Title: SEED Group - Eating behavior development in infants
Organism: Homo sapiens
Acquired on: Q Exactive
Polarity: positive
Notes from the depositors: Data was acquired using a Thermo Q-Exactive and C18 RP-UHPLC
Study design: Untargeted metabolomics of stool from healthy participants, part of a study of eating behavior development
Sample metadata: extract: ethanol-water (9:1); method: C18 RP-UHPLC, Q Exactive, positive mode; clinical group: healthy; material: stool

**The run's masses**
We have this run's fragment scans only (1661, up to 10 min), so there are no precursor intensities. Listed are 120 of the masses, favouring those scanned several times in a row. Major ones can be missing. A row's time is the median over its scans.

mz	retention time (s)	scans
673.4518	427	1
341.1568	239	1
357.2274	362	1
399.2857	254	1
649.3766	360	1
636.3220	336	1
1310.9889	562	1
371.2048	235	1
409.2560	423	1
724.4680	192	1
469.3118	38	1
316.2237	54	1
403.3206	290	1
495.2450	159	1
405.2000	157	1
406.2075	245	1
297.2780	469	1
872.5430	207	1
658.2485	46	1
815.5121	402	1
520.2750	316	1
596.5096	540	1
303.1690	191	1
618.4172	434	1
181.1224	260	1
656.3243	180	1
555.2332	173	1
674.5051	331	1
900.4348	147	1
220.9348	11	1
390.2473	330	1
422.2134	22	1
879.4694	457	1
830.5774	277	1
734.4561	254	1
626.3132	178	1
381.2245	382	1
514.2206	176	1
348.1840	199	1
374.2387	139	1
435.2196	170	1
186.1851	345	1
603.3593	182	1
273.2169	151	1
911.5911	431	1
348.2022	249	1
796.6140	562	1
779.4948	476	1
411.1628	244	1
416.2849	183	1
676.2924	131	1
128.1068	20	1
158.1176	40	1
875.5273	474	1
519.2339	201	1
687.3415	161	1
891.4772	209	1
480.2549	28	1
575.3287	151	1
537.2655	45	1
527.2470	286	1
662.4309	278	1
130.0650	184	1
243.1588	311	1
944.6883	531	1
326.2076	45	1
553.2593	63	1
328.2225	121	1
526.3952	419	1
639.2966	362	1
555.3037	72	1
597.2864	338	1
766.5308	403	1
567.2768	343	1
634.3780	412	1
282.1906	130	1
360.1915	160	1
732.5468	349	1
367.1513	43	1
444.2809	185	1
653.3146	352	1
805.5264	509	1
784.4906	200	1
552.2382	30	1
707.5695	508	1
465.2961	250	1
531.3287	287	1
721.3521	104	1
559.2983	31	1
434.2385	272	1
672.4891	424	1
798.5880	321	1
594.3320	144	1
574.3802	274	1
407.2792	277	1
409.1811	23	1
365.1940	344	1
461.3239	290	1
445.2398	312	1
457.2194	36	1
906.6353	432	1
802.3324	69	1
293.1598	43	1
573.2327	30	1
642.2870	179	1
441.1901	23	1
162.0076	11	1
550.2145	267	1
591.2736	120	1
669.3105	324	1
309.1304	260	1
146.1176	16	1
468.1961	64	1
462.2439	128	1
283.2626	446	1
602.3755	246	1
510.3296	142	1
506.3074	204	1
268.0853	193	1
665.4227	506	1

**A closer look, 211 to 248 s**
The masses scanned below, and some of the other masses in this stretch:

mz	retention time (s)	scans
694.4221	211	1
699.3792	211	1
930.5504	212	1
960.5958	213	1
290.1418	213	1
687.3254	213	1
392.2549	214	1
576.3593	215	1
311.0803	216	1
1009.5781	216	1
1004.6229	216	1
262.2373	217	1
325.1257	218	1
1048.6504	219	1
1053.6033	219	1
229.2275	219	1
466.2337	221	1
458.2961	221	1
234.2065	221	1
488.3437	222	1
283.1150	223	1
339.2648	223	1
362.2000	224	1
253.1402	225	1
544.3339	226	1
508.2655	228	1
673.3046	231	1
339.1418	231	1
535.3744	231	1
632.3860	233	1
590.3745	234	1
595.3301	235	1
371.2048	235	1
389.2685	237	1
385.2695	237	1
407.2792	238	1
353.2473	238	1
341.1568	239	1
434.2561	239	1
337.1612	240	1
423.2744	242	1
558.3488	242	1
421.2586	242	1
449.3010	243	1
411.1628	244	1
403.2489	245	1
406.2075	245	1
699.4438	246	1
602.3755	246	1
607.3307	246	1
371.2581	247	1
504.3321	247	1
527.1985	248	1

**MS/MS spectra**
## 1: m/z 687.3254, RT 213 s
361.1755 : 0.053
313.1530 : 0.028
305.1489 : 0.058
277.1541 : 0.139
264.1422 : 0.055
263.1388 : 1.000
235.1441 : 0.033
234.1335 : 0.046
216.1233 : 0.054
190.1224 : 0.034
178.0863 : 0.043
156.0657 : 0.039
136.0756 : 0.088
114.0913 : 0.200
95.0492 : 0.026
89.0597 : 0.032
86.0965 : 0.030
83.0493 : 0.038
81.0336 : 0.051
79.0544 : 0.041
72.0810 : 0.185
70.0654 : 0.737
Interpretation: Low-mass fragments fit 81.0336 C5H5O+, 72.0810 C4H10N+, 70.0654 C4H8N+. Commonly read as 70.0654 (proline immonium), though other structures fit. No confident formula. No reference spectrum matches.

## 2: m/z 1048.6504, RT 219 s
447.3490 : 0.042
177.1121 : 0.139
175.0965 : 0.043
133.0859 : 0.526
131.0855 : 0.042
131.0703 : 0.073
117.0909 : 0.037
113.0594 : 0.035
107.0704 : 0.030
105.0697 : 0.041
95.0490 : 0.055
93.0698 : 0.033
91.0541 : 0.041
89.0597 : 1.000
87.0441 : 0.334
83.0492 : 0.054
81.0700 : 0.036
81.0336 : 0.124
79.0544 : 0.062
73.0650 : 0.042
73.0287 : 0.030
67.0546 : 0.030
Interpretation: Tentatively OCCOCCOCCOCCOCCOCCOCCOCCOCCOCCOCCOCCOCCOCCOCCOCCOCCOCCOCCOCCOCCOCCOCCO (C46H94O24, [M+NH4]+). This scan alone may not settle the call. (p = 0.60).
Annotated peaks: 447.3490: C28H47O4+; 177.1121: C8H17O4+; 175.0965: C8H15O4+; 131.0855: C10H11+; 131.0703: C6H11O3+; 105.0697: C8H9+; 95.0490: C6H7O+; 91.0541: C7H7+; 89.0597: C4H9O2+; 87.0441: C4H7O2+; 83.0492: C5H7O+; 81.0336: C5H5O+; 79.0544: C6H7+; 73.0650: C4H9O+
Candidates for C46H94O24 [M+NH4]+, with the chance of each: OCCOCCOCCOCCOCCOCCOCCOCCOCCOCCOCCOCCOCCOCCOCCOCCOCCOCCOCCOCCOCCOCCOCCO 0.60; none of these 0.40

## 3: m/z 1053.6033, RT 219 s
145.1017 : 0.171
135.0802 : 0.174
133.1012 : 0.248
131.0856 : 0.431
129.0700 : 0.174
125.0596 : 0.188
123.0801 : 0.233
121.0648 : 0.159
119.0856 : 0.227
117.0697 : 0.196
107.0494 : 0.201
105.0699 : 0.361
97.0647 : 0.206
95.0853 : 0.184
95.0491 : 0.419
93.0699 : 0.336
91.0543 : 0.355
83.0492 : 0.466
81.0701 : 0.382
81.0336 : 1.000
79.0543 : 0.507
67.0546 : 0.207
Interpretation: Appears at about the same time as scan 2, and the two masses fit one molecule, C46H94O24, as [M+NH4]+ there and [M+Na]+ here. Tentatively OCCOCCOCCOCCOCCOCCOCCOCCOCCOCCOCCOCCOCCOCCOCCOCCOCCOCCOCCOCCOCCOCCOCCO (C46H94O24, [M+Na]+). This ion alone may not settle the call. (p = 0.60).
Annotated peaks: 145.1017: C11H13+; 135.0802: C9H11O+; 131.0856: C10H11+; 129.0700: C10H9+; 125.0596: C7H9O2+; 123.0801: C8H11O+; 121.0648: C8H9O+; 119.0856: C9H11+; 117.0697: C9H9+; 107.0494: C7H7O+; 105.0699: C8H9+; 97.0647: C6H9O+; 95.0853: C7H11+; 95.0491: C6H7O+; 93.0699: C7H9+; 91.0543: C7H7+; 83.0492: C5H7O+; 81.0701: C6H9+; 81.0336: C5H5O+; 79.0543: C6H7+; 67.0546: C5H7+

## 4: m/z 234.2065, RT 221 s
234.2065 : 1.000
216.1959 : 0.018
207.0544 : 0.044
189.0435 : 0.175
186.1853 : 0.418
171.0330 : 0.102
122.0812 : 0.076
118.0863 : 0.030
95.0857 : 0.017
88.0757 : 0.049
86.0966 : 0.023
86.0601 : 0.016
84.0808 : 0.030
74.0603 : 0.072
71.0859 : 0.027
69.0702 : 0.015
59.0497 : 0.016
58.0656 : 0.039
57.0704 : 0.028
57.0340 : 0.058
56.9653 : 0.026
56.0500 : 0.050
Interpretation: Best ion formula, uncertain: C12H28NO3+. (p = 0.68).
Annotated peaks: 234.2065: C12H28NO3+ precursor; 216.1959: C12H26NO2+ (H2O lost); 186.1853: C11H24NO+ (CH4O2 lost); 122.0812: C4H12NO3+; 118.0863: C5H12NO2+; 95.0857: C7H11+; 88.0757: C4H10NO+; 86.0966: C5H12N+; 84.0808: C5H10N+; 74.0603: C3H8NO+; 71.0859: C5H11+; 58.0656: C3H8N+; 57.0704: C4H9+; 57.0340: C3H5O+; 56.0500: C3H6N+
Candidates for C12H28NO3 [M]+, with the chance of each: CCCCCCCC[N+](O)(CCO)CCO (in silico) 0.14; none of these 0.86

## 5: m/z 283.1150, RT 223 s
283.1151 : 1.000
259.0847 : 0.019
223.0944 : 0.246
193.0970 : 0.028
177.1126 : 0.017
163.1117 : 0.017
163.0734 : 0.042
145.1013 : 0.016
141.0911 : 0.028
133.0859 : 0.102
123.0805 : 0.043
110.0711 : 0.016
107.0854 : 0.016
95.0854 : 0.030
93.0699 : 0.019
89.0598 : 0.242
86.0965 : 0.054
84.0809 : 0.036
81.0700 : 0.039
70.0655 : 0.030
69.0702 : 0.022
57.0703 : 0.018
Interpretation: Precursor loses C2H4O2 to 223.0944. Low-mass fragments fit 145.1013 C11H13+, 141.0911 C8H13O2+, 123.0805 C8H11O+, 110.0711 C5H8N3+, 107.0854 C8H11+, 95.0854 C7H11+, 93.0699 C7H9+, 89.0598 C4H9O2+, 86.0965 C5H12N+, 84.0809 C5H10N+, 81.0700 C6H9+, 70.0655 C4H8N+, 69.0702 C5H9+, 57.0703 C4H9+. Commonly read as 89.0598 (polyethylene glycol unit), 86.0965 (leucine or isoleucine immonium), though other structures fit. Tentative formulas, best first: C10H15N6O4+, score 0.28. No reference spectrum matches.

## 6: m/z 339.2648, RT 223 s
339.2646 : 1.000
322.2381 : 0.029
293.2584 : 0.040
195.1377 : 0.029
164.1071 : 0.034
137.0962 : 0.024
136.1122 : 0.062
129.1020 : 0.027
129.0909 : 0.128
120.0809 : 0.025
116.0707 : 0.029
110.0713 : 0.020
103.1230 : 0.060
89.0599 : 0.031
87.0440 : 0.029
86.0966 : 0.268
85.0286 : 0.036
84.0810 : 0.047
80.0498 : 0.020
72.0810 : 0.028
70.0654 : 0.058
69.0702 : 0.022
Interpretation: Best ion formula, uncertain: C19H35N2O3+. This scan alone may not settle the call. (p = 0.81).
Annotated peaks: 339.2646: C19H35N2O3+ precursor; 322.2381: C19H32NO3+ (NH3 lost); 293.2584: C18H33N2O+ (CH2O2 lost); 195.1377: C12H19O2+; 164.1071: C10H14NO+; 137.0962: C9H13O+; 136.1122: C9H14N+; 129.1020: C6H13N2O+; 129.0909: C7H13O2+; 120.0809: C8H10N+; 116.0707: C5H10NO2+; 103.1230: C5H15N2+; 87.0440: C4H7O2+; 86.0966: C5H12N+; 85.0286: C4H5O2+; 84.0810: C5H10N+; 80.0498: C5H6N+; 72.0810: C4H10N+; 70.0654: C4H8N+; 69.0702: C5H9+

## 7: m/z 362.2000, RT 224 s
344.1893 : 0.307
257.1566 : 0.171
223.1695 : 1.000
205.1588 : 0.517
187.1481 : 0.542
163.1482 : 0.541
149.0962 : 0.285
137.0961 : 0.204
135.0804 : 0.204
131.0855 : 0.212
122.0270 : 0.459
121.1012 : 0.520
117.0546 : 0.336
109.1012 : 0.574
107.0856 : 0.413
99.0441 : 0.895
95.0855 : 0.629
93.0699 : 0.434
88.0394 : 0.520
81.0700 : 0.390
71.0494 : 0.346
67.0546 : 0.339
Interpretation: Likely formula C17H31NO5S ([M+H]+, ion C17H32NO5S+). (p = 0.75).
Annotated peaks: 344.1893: C17H30NO4S+ (H2O lost); 257.1566: C14H25O2S+; 223.1695: C14H23O2+; 205.1588: C14H21O+; 187.1481: C14H19+; 163.1482: C12H19+; 149.0962: C10H13O+; 137.0961: C9H13O+; 135.0804: C9H11O+; 131.0855: C10H11+; 122.0270: C3H8NO2S+; 121.1012: C9H13+; 117.0546: C5H9O3+; 109.1012: C8H13+; 107.0856: C8H11+; 99.0441: C5H7O2+; 95.0855: C7H11+; 93.0699: C7H9+; 88.0394: C3H6NO2+; 81.0700: C6H9+; 71.0494: C4H7O+; 67.0546: C5H7+

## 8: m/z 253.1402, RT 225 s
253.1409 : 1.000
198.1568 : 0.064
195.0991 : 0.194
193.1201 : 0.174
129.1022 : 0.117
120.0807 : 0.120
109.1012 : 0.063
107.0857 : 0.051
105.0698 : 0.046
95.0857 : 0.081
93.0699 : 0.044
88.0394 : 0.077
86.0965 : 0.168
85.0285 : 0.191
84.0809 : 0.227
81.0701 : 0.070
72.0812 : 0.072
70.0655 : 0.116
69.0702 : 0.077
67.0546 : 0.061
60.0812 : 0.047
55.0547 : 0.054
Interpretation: Precursor loses C2H4O2 to 193.1201. Low-mass fragments fit 109.1012 C8H13+, 95.0857 C7H11+, 88.0394 C3H6NO2+, 86.0965 C5H12N+, 85.0285 C4H5O2+, 84.0809 C5H10N+, 81.0701 C6H9+, 72.0812 C4H10N+, 70.0655 C4H8N+, 69.0702 C5H9+, 67.0546 C5H7+, 60.0812 C3H10N+, 55.0547 C4H7+. Commonly read as 86.0965 (leucine or isoleucine immonium), 85.0285 (the acylcarnitine marker), 84.0809 (lysine or pipecolate immonium), though other structures fit. No confident formula. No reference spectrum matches.

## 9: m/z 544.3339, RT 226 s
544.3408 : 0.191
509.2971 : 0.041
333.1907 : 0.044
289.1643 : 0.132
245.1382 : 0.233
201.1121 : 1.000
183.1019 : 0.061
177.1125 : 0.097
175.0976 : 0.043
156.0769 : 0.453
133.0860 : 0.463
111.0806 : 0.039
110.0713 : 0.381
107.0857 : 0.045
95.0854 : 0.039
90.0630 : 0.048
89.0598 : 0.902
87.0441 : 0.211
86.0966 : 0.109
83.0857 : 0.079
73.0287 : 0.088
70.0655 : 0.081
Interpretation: Tentatively O=C(CCCCCCC(=O)OCCOCCOCCOCCO)OCCOCCOCCOCCO (C24H46O12, [M+NH4]+). (p = 0.56).
Annotated peaks: 509.2971: C24H45O11+ (H2O + NH3 lost); 289.1643: C14H25O6+; 245.1382: C12H21O5+; 201.1121: C10H17O4+; 183.1019: C10H15O3+; 177.1125: C8H17O4+; 107.0857: C8H11+; 89.0598: C4H9O2+; 87.0441: C4H7O2+; 83.0857: C6H11+; 73.0287: C3H5O2+
Candidates for C24H46O12 [M+NH4]+, with the chance of each: O=C(CCCCCCC(=O)OCCOCCOCCOCCO)OCCOCCOCCOCCO 0.56; none of these 0.44

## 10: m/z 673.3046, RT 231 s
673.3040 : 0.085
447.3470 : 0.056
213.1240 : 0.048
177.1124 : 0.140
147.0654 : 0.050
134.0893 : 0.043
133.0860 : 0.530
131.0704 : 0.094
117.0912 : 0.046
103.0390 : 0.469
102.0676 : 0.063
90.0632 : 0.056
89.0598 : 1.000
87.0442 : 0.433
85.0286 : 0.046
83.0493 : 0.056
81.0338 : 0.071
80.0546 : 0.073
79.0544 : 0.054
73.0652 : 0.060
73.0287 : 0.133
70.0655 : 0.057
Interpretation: Tentative formulas, best first: C32H49O15+, score 0.59. If right, neutral C32H48O15, [M+H]+. If C32H49O15+: peaks explained: 177.1124 C8H17O4+, 147.0654 C6H11O4+, 131.0704 C6H11O3+, 117.0912 C6H13O2+, 103.0390 C4H7O3+, 89.0598 C4H9O2+, 87.0442 C4H7O2+, 85.0286 C4H5O2+, 83.0493 C5H7O+, 81.0338 C5H5O+, 79.0544 C6H7+, 73.0652 C4H9O+, 73.0287 C3H5O2+. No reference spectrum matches.

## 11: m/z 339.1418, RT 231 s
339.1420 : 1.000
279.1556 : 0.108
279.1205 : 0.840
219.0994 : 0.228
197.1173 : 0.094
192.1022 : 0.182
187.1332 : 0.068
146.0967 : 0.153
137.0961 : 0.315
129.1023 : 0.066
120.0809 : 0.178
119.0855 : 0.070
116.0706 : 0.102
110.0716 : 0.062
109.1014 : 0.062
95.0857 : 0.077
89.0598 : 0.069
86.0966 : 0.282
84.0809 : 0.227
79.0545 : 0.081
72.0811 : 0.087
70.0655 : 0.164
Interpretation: Precursor loses C2H4O2 to 279.1205. Low-mass fragments fit 146.0967 C10H12N+, 120.0809 C8H10N+, 119.0855 C9H11+, 116.0706 C5H10NO2+, 109.1014 C8H13+, 95.0857 C7H11+, 89.0598 C4H9O2+, 86.0966 C5H12N+, 84.0809 C5H10N+, 79.0545 C6H7+, 72.0811 C4H10N+, 70.0655 C4H8N+. Commonly read as 120.0809 (phenylalanine immonium), 86.0966 (leucine or isoleucine immonium), 84.0809 (lysine or pipecolate immonium), though other structures fit. No confident formula. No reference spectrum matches.

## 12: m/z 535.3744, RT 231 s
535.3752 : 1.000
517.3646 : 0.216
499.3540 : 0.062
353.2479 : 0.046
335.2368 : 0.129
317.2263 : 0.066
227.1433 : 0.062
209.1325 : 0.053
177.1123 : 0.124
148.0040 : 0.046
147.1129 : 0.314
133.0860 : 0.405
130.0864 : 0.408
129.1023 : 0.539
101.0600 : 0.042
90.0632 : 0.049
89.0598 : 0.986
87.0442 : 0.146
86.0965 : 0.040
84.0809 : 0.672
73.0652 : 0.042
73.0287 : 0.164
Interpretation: Likely formula C30H50N2O6 ([M+H]+, ion C30H51N2O6+). (p = 0.86). Likely class: Steroids and steroid derivatives.
Annotated peaks: 535.3752: C30H51N2O6+ precursor; 517.3646: C30H49N2O5+ (H2O lost); 499.3540: C30H47N2O4+ (2 H2O lost); 227.1433: C16H19O+; 209.1325: C16H17+; 147.1129: C6H15N2O2+; 130.0864: C6H12NO2+; 129.1023: C6H13N2O+; 101.0600: C5H9O2+; 87.0442: C4H7O2+; 86.0965: C5H12N+; 84.0809: C5H10N+; 73.0652: C4H9O+; 73.0287: C3H5O2+
Candidates for C30H50N2O6 [M+H]+, with the chance of each: CC(CCC(=O)NC(CCCCN)C(=O)O)C1CCC2C3C(=O)CC4CC(O)CCC4(C)C3CC(O)C12C (in silico) 0.12; none of these 0.88

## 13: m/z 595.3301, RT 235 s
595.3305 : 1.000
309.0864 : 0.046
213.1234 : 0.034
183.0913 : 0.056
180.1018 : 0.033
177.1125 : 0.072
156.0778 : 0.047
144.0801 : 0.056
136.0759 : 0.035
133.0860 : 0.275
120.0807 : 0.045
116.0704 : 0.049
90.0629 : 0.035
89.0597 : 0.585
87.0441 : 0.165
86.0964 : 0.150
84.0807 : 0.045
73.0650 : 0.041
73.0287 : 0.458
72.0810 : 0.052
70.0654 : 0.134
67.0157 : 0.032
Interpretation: Low-mass fragments fit 144.0801 C10H10N+, 136.0759 C8H10NO+, 120.0807 C8H10N+, 116.0704 C5H10NO2+, 89.0597 C4H9O2+, 87.0441 C4H7O2+, 86.0964 C5H12N+, 84.0807 C5H10N+, 73.0650 C4H9O+, 73.0287 C3H5O2+, 72.0810 C4H10N+, 70.0654 C4H8N+. Commonly read as 89.0597 (polyethylene glycol unit), 86.0964 (leucine or isoleucine immonium), 70.0654 (proline immonium), though other structures fit. No confident formula. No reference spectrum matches.

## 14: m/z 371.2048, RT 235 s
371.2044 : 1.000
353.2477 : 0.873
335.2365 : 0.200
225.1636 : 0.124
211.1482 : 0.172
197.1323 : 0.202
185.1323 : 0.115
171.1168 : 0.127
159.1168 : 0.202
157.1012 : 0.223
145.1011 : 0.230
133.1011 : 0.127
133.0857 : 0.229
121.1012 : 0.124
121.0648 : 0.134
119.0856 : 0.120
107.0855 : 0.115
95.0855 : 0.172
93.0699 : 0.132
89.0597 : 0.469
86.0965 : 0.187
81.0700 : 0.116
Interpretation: Low-mass fragments fit 171.1168 C13H15+, 159.1168 C12H15+, 157.1012 C12H13+, 145.1011 C11H13+, 121.1012 C9H13+, 119.0856 C9H11+, 107.0855 C8H11+, 95.0855 C7H11+, 93.0699 C7H9+, 89.0597 C4H9O2+, 86.0965 C5H12N+, 81.0700 C6H9+. Commonly read as 89.0597 (polyethylene glycol unit), 86.0965 (leucine or isoleucine immonium), though other structures fit. No confident formula. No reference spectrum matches.

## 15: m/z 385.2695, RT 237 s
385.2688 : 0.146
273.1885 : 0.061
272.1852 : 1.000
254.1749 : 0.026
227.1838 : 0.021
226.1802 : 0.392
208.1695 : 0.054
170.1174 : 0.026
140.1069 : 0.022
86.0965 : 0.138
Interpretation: Best ion formula, uncertain: C20H37N2O5+. (p = 0.51).
Annotated peaks: 385.2688: C20H37N2O5+ precursor; 272.1852: C14H26NO4+; 226.1802: C13H24NO2+; 208.1695: C13H22NO+; 86.0965: C5H12N+

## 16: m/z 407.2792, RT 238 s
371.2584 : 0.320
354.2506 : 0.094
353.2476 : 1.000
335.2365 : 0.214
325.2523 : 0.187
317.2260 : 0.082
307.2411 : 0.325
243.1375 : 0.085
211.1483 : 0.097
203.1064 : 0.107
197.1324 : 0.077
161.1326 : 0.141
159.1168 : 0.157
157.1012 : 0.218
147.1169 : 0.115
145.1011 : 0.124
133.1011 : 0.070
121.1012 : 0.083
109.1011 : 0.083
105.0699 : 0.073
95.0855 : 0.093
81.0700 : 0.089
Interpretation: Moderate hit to 3-alpha-7-beta-12-keto, CC(CCC(=O)O)C1CCC2C3C(O)CC4CC(O)CCC4(C)C3CC(=O)C12C; C24H38O5 as [M+H]+. The formula is firmer than the structure. Compound class: Lipids and lipid-like molecules > Steroids and steroid derivatives.
Annotated peaks: 371.2584: C24H35O3+ (2 H2O lost); 353.2476: C24H33O2+ (3 H2O lost); 335.2365: C24H31O+; 325.2523: C23H33O+; 317.2260: C24H29+; 307.2411: C23H31+; 211.1483: C16H19+; 197.1324: C15H17+; 161.1326: C12H17+; 159.1168: C12H15+; 157.1012: C12H13+; 147.1169: C11H15+; 145.1011: C11H13+; 121.1012: C9H13+; 109.1011: C8H13+; 105.0699: C8H9+; 95.0855: C7H11+; 81.0700: C6H9+

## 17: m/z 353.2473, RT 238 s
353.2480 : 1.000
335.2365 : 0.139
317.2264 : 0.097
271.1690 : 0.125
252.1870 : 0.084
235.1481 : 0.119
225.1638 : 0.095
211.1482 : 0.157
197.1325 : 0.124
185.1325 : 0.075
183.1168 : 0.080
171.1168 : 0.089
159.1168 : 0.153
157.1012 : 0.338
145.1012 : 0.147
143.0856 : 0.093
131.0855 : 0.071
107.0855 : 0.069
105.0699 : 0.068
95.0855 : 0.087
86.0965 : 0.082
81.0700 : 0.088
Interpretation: Precursor ion composition C24H33O2+; no structure assigned.
Annotated peaks: 353.2480: C24H33O2+ precursor; 335.2365: C24H31O+ (H2O lost); 317.2264: C24H29+ (2 H2O lost); 271.1690: C18H23O2+ (C6H10 lost); 252.1870: C19H24+•; 235.1481: C18H19+; 225.1638: C17H21+; 211.1482: C16H19+; 197.1325: C15H17+; 185.1325: C14H17+; 183.1168: C14H15+; 171.1168: C13H15+; 159.1168: C12H15+; 157.1012: C12H13+; 145.1012: C11H13+; 143.0856: C11H11+; 131.0855: C10H11+; 107.0855: C8H11+; 105.0699: C8H9+; 95.0855: C7H11+; 81.0700: C6H9+

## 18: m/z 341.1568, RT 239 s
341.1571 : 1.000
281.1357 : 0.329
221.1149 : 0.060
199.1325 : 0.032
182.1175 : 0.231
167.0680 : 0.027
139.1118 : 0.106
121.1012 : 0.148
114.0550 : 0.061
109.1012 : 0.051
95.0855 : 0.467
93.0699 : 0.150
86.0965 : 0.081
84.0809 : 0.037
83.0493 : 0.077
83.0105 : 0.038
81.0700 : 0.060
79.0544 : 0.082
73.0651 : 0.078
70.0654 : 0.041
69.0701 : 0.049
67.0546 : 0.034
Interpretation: Precursor loses C2H4O2 to 281.1357. Low-mass fragments fit 121.1012 C9H13+, 114.0550 C5H8NO2+, 109.1012 C8H13+, 95.0855 C7H11+, 93.0699 C7H9+, 86.0965 C5H12N+, 84.0809 C5H10N+, 83.0493 C5H7O+, 81.0700 C6H9+, 79.0544 C6H7+, 73.0651 C4H9O+, 70.0654 C4H8N+, 69.0701 C5H9+, 67.0546 C5H7+. Commonly read as 86.0965 (leucine or isoleucine immonium), though other structures fit. No confident formula. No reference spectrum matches.

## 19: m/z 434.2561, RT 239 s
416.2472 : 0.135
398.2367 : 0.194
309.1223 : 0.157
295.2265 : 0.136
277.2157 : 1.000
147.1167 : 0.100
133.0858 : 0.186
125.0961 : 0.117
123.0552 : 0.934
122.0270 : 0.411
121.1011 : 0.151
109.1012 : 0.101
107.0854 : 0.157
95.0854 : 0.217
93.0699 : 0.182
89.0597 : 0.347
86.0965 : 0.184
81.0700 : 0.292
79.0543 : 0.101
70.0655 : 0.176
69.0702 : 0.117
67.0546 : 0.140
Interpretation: Likely formula C21H39NO6S ([M+H]+, ion C21H40NO6S+). This scan alone may not settle the call. (p = 0.72).
Annotated peaks: 416.2472: C21H38NO5S+ (H2O lost); 398.2367: C21H36NO4S+ (2 H2O lost); 295.2265: C18H31O3+; 277.2157: C18H29O2+; 147.1167: C11H15+; 125.0961: C8H13O+; 122.0270: C3H8NO2S+; 121.1011: C9H13+; 109.1012: C8H13+; 107.0854: C8H11+; 95.0854: C7H11+; 93.0699: C7H9+; 86.0965: C5H12N+; 81.0700: C6H9+; 79.0543: C6H7+; 70.0655: C4H8N+; 69.0702: C5H9+; 67.0546: C5H7+

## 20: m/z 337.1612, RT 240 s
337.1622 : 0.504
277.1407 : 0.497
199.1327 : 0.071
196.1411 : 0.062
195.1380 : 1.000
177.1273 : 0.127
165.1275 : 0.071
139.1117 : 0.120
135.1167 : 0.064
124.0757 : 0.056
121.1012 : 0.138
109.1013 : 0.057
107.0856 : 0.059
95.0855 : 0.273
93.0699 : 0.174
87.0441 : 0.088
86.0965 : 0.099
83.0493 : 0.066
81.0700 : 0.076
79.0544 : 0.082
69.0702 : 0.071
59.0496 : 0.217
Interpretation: Likely formula C16H26O6 ([M+Na]+, ion C16H26NaO6+). (p = 0.88).
Annotated peaks: 337.1622: C16H26NaO6+ precursor; 277.1407: C14H22NaO4+ (C2H4O2 lost); 199.1327: C11H19O3+; 195.1380: C12H19O2+; 177.1273: C12H17O+; 165.1275: C11H17O+; 139.1117: C9H15O+; 135.1167: C10H15+; 121.1012: C9H13+; 109.1013: C8H13+; 107.0856: C8H11+; 95.0855: C7H11+; 93.0699: C7H9+; 87.0441: C4H7O2+; 83.0493: C5H7O+; 81.0700: C6H9+; 79.0544: C6H7+; 69.0702: C5H9+; 59.0496: C3H7O+

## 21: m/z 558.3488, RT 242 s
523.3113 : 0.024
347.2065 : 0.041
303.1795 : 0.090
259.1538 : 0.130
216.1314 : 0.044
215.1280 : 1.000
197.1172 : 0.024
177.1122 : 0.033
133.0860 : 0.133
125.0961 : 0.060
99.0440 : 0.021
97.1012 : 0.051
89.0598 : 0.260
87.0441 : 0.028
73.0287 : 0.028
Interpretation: Likely formula C25H48O12 ([M+NH4]+, ion C25H52NO12+). (p = 1.00).
Annotated peaks: 303.1795: C15H27O6+; 259.1538: C13H23O5+; 215.1280: C11H19O4+; 125.0961: C8H13O+; 97.1012: C7H13+; 89.0598: C4H9O2+
Candidates for C25H48O12 [M+NH4]+, with the chance of each: O=C(O)CCCCCCCC(=O)OCCOCCOCCOCCOCCOCCOCCOCCO (in silico) 0.13; O=C(CCCCCCCC(=O)OCCOCCOCCOCCO)OCCOCCOCCOCCO (in silico) 0.09; none of these 0.78

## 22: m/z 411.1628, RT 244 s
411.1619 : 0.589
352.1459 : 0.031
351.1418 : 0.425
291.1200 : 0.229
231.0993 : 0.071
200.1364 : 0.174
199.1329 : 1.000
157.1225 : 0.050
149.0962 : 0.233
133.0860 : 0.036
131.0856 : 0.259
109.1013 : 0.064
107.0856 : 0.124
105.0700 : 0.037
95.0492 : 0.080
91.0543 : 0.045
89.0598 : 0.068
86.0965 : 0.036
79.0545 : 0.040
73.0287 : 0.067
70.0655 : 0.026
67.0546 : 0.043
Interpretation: Likely formula C18H28O9 ([M+Na]+, ion C18H28NaO9+). (p = 0.97).
Annotated peaks: 411.1619: C18H28NaO9+ precursor; 351.1418: C16H24NaO7+ (C2H4O2 lost); 291.1200: C14H20NaO5+; 231.0993: C12H16NaO3+; 199.1329: C11H19O3+; 157.1225: C9H17O2+; 149.0962: C10H13O+; 131.0856: C10H11+; 109.1013: C8H13+; 107.0856: C8H11+; 95.0492: C6H7O+; 91.0543: C7H7+; 89.0598: C4H9O2+; 79.0545: C6H7+; 73.0287: C3H5O2+; 67.0546: C5H7+
Candidates for C18H28O9 [M+Na]+, with the chance of each: CC(=O)OCC(OC(C)=O)C1(C)CCC(C(C)(COC(C)=O)OC(C)=O)O1 0.09; CC(=O)OCC(C)C(OC(C)=O)C1OC(OC(C)=O)CC(OC(C)=O)C1C 0.03; none of these 0.88

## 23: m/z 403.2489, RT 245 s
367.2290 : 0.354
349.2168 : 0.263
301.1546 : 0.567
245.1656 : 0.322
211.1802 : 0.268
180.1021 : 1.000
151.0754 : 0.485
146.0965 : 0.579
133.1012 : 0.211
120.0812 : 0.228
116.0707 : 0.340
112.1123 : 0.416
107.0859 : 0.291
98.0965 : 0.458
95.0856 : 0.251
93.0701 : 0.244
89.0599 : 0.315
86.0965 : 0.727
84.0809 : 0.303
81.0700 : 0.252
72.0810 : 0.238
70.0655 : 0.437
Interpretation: Precursor loses 2 H2O to 367.2290, 3 H2O to 349.2168. Low-mass fragments fit 146.0965 C10H12N+, 120.0812 C8H10N+, 116.0707 C5H10NO2+, 112.1123 C7H14N+, 107.0859 C8H11+, 98.0965 C6H12N+, 95.0856 C7H11+, 93.0701 C7H9+, 89.0599 C4H9O2+, 86.0965 C5H12N+, 84.0809 C5H10N+, 81.0700 C6H9+, 72.0810 C4H10N+, 70.0655 C4H8N+. Commonly read as 120.0812 (phenylalanine immonium), 89.0599 (polyethylene glycol unit), 86.0965 (leucine or isoleucine immonium), though other structures fit. No confident formula. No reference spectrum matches.

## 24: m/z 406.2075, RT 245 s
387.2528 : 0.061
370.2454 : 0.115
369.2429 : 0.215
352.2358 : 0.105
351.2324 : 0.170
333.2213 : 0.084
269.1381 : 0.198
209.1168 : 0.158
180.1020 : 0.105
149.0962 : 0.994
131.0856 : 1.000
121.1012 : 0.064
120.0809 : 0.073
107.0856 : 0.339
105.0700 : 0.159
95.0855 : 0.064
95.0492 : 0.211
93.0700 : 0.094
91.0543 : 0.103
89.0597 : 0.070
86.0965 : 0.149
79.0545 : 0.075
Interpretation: Appears at about the same time as scan 22, and together they fit one molecule, C18H28O9, as [M+Na]+ there and [M+NH4]+ here. The ion is then C18H32NO9+.
Annotated peaks: 269.1381: C14H21O5+; 209.1168: C12H17O3+; 180.1020: C10H14NO2+; 149.0962: C10H13O+; 131.0856: C10H11+; 121.1012: C9H13+; 107.0856: C8H11+; 105.0700: C8H9+; 95.0855: C7H11+; 95.0492: C6H7O+; 93.0700: C7H9+; 91.0543: C7H7+; 89.0597: C4H9O2+; 79.0545: C6H7+

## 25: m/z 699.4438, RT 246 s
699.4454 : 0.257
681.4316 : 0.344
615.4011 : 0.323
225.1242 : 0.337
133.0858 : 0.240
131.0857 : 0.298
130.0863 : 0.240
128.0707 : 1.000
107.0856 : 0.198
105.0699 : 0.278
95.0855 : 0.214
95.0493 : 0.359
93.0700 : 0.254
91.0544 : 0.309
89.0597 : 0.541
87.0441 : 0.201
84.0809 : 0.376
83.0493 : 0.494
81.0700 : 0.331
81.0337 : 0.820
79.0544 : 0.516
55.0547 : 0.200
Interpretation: Precursor loses H2O to 681.4316. Low-mass fragments fit 131.0857 C10H11+, 107.0856 C8H11+, 105.0699 C8H9+, 95.0855 C7H11+, 95.0493 C6H7O+, 93.0700 C7H9+, 91.0544 C7H7+, 89.0597 C4H9O2+, 87.0441 C4H7O2+, 84.0809 C5H10N+, 83.0493 C5H7O+, 81.0700 C6H9+, 81.0337 C5H5O+, 79.0544 C6H7+, 55.0547 C4H7+. Commonly read as 91.0544 (benzyl or tropylium), 89.0597 (polyethylene glycol unit), 84.0809 (lysine or pipecolate immonium), though other structures fit. Tentative formulas, best first: C36H63N2O11+, score 0.29. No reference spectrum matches.

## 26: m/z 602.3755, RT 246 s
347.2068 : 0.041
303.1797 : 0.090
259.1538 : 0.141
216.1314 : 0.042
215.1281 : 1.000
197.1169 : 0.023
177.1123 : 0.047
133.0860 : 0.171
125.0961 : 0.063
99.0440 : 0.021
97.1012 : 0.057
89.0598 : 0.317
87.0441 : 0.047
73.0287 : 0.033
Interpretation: Likely formula C27H52O13 ([M+NH4]+, ion C27H56NO13+). (p = 0.98).
Annotated peaks: 303.1797: C15H27O6+; 259.1538: C13H23O5+; 215.1281: C11H19O4+; 177.1123: C8H17O4+; 125.0961: C8H13O+; 97.1012: C7H13+; 89.0598: C4H9O2+; 87.0441: C4H7O2+
Candidates for C27H52O13 [M+NH4]+, with the chance of each: O=C(O)CCCCCCCC(=O)OCCOCCOCCOCCOCCOCCOCCOCCOCCO (in silico) 0.15; O=C(CCCCCCCC(=O)OCCOCCOCCOCCOCCO)OCCOCCOCCOCCO (in silico) 0.07; none of these 0.78

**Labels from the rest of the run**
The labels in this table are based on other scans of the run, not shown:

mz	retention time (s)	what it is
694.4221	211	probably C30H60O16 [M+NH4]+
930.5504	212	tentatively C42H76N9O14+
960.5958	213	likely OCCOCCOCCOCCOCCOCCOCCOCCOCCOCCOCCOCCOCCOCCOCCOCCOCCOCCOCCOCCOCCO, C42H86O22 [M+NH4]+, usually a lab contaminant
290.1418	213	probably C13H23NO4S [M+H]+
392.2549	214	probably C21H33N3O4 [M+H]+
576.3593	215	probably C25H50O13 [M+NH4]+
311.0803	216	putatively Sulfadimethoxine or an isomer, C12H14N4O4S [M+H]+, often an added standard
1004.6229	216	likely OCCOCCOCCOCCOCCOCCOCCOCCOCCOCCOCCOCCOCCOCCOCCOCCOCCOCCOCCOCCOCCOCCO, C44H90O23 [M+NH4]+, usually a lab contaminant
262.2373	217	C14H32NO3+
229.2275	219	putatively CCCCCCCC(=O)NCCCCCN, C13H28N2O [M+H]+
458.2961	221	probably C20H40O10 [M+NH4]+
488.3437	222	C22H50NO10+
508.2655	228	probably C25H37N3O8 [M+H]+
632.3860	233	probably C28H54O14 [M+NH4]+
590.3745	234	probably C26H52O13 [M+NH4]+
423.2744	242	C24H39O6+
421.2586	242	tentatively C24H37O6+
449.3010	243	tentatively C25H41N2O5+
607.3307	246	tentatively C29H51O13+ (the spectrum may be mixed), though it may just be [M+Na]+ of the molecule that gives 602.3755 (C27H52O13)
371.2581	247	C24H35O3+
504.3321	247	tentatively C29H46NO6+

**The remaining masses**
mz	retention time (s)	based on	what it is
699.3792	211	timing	probably [M+Na]+ of the molecule that gives 694.4221 (C30H60O16)
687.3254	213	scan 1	not assigned
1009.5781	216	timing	probably [M+Na]+ of the molecule that gives 1004.6229 (C44H90O23), usually a lab contaminant
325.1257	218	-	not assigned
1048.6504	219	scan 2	tentatively OCCOCCOCCOCCOCCOCCOCCOCCOCCOCCOCCOCCOCCOCCOCCOCCOCCOCCOCCOCCOCCOCCOCCO, C46H94O24 [M+NH4]+, usually a lab contaminant
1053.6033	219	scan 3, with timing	probably [M+Na]+ of the molecule that gives 1048.6504 (C46H94O24), usually a lab contaminant
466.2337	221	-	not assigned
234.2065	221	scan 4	tentatively C12H28NO3+
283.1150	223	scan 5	not assigned
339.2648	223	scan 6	tentatively C19H35N2O3+
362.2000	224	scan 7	probably C17H31NO5S [M+H]+
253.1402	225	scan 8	not assigned
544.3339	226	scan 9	tentatively O=C(CCCCCCC(=O)OCCOCCOCCOCCO)OCCOCCOCCOCCO, C24H46O12 [M+NH4]+, usually a lab contaminant
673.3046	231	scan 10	not assigned
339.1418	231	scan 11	not assigned
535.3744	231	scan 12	probably C30H50N2O6 [M+H]+
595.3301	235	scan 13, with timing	probably [M+Na]+ of the molecule that gives 590.3745 (C26H52O13)
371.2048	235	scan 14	not assigned
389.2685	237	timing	probably [M+H-H2O]+ of the molecule that gives 407.2792 (tentatively 3-alpha-7-beta-12-keto or an isomer)
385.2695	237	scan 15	tentatively C20H37N2O5+
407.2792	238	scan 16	tentatively 3-alpha-7-beta-12-keto or an isomer, C24H38O5 [M+H]+
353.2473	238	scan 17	C24H33O2+
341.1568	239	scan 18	not assigned
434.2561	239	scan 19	probably C21H39NO6S [M+H]+
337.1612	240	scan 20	probably C16H26O6 [M+Na]+
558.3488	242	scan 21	probably C25H48O12 [M+NH4]+, in a PEG-type series, so probably a contaminant
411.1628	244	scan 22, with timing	probably [M+Na]+ of the molecule that gives 406.2075 (C18H28O9)
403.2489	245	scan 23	not assigned
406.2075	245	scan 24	probably C18H28O9 [M+NH4]+
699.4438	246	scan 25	not assigned
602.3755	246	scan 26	probably C27H52O13 [M+NH4]+, in a PEG-type series, so probably a contaminant
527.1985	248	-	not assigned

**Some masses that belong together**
- At 211 s, 2 masses probably come from one molecule, C30H60O16: 694.4221 [M+NH4]+ and 699.3792 [M+Na]+.
- At 216 s, 2 masses probably come from one molecule, likely OCCOCCOCCOCCOCCOCCOCCOCCOCCOCCOCCOCCOCCOCCOCCOCCOCCOCCOCCOCCOCCOCCO (C44H90O23), usually a lab contaminant: 1004.6229 [M+NH4]+ and 1009.5781 [M+Na]+.
- At 219 s, 2 masses probably come from one molecule, tentatively OCCOCCOCCOCCOCCOCCOCCOCCOCCOCCOCCOCCOCCOCCOCCOCCOCCOCCOCCOCCOCCOCCOCCO (C46H94O24), usually a lab contaminant: 1048.6504 [M+NH4]+ and 1053.6033 [M+Na]+.
- At 234 s, 2 masses probably come from one molecule, C26H52O13: 590.3745 [M+NH4]+ and 595.3301 [M+Na]+.
- At 238 s, 2 masses probably come from one molecule, tentatively 3-alpha-7-beta-12-keto or an isomer (C24H38O5): 407.2792 [M+H]+ and 389.2685 [M+H-H2O]+.
- At 245 s, 2 masses probably come from one molecule, C18H28O9: 406.2075 [M+NH4]+ and 411.1628 [M+Na]+.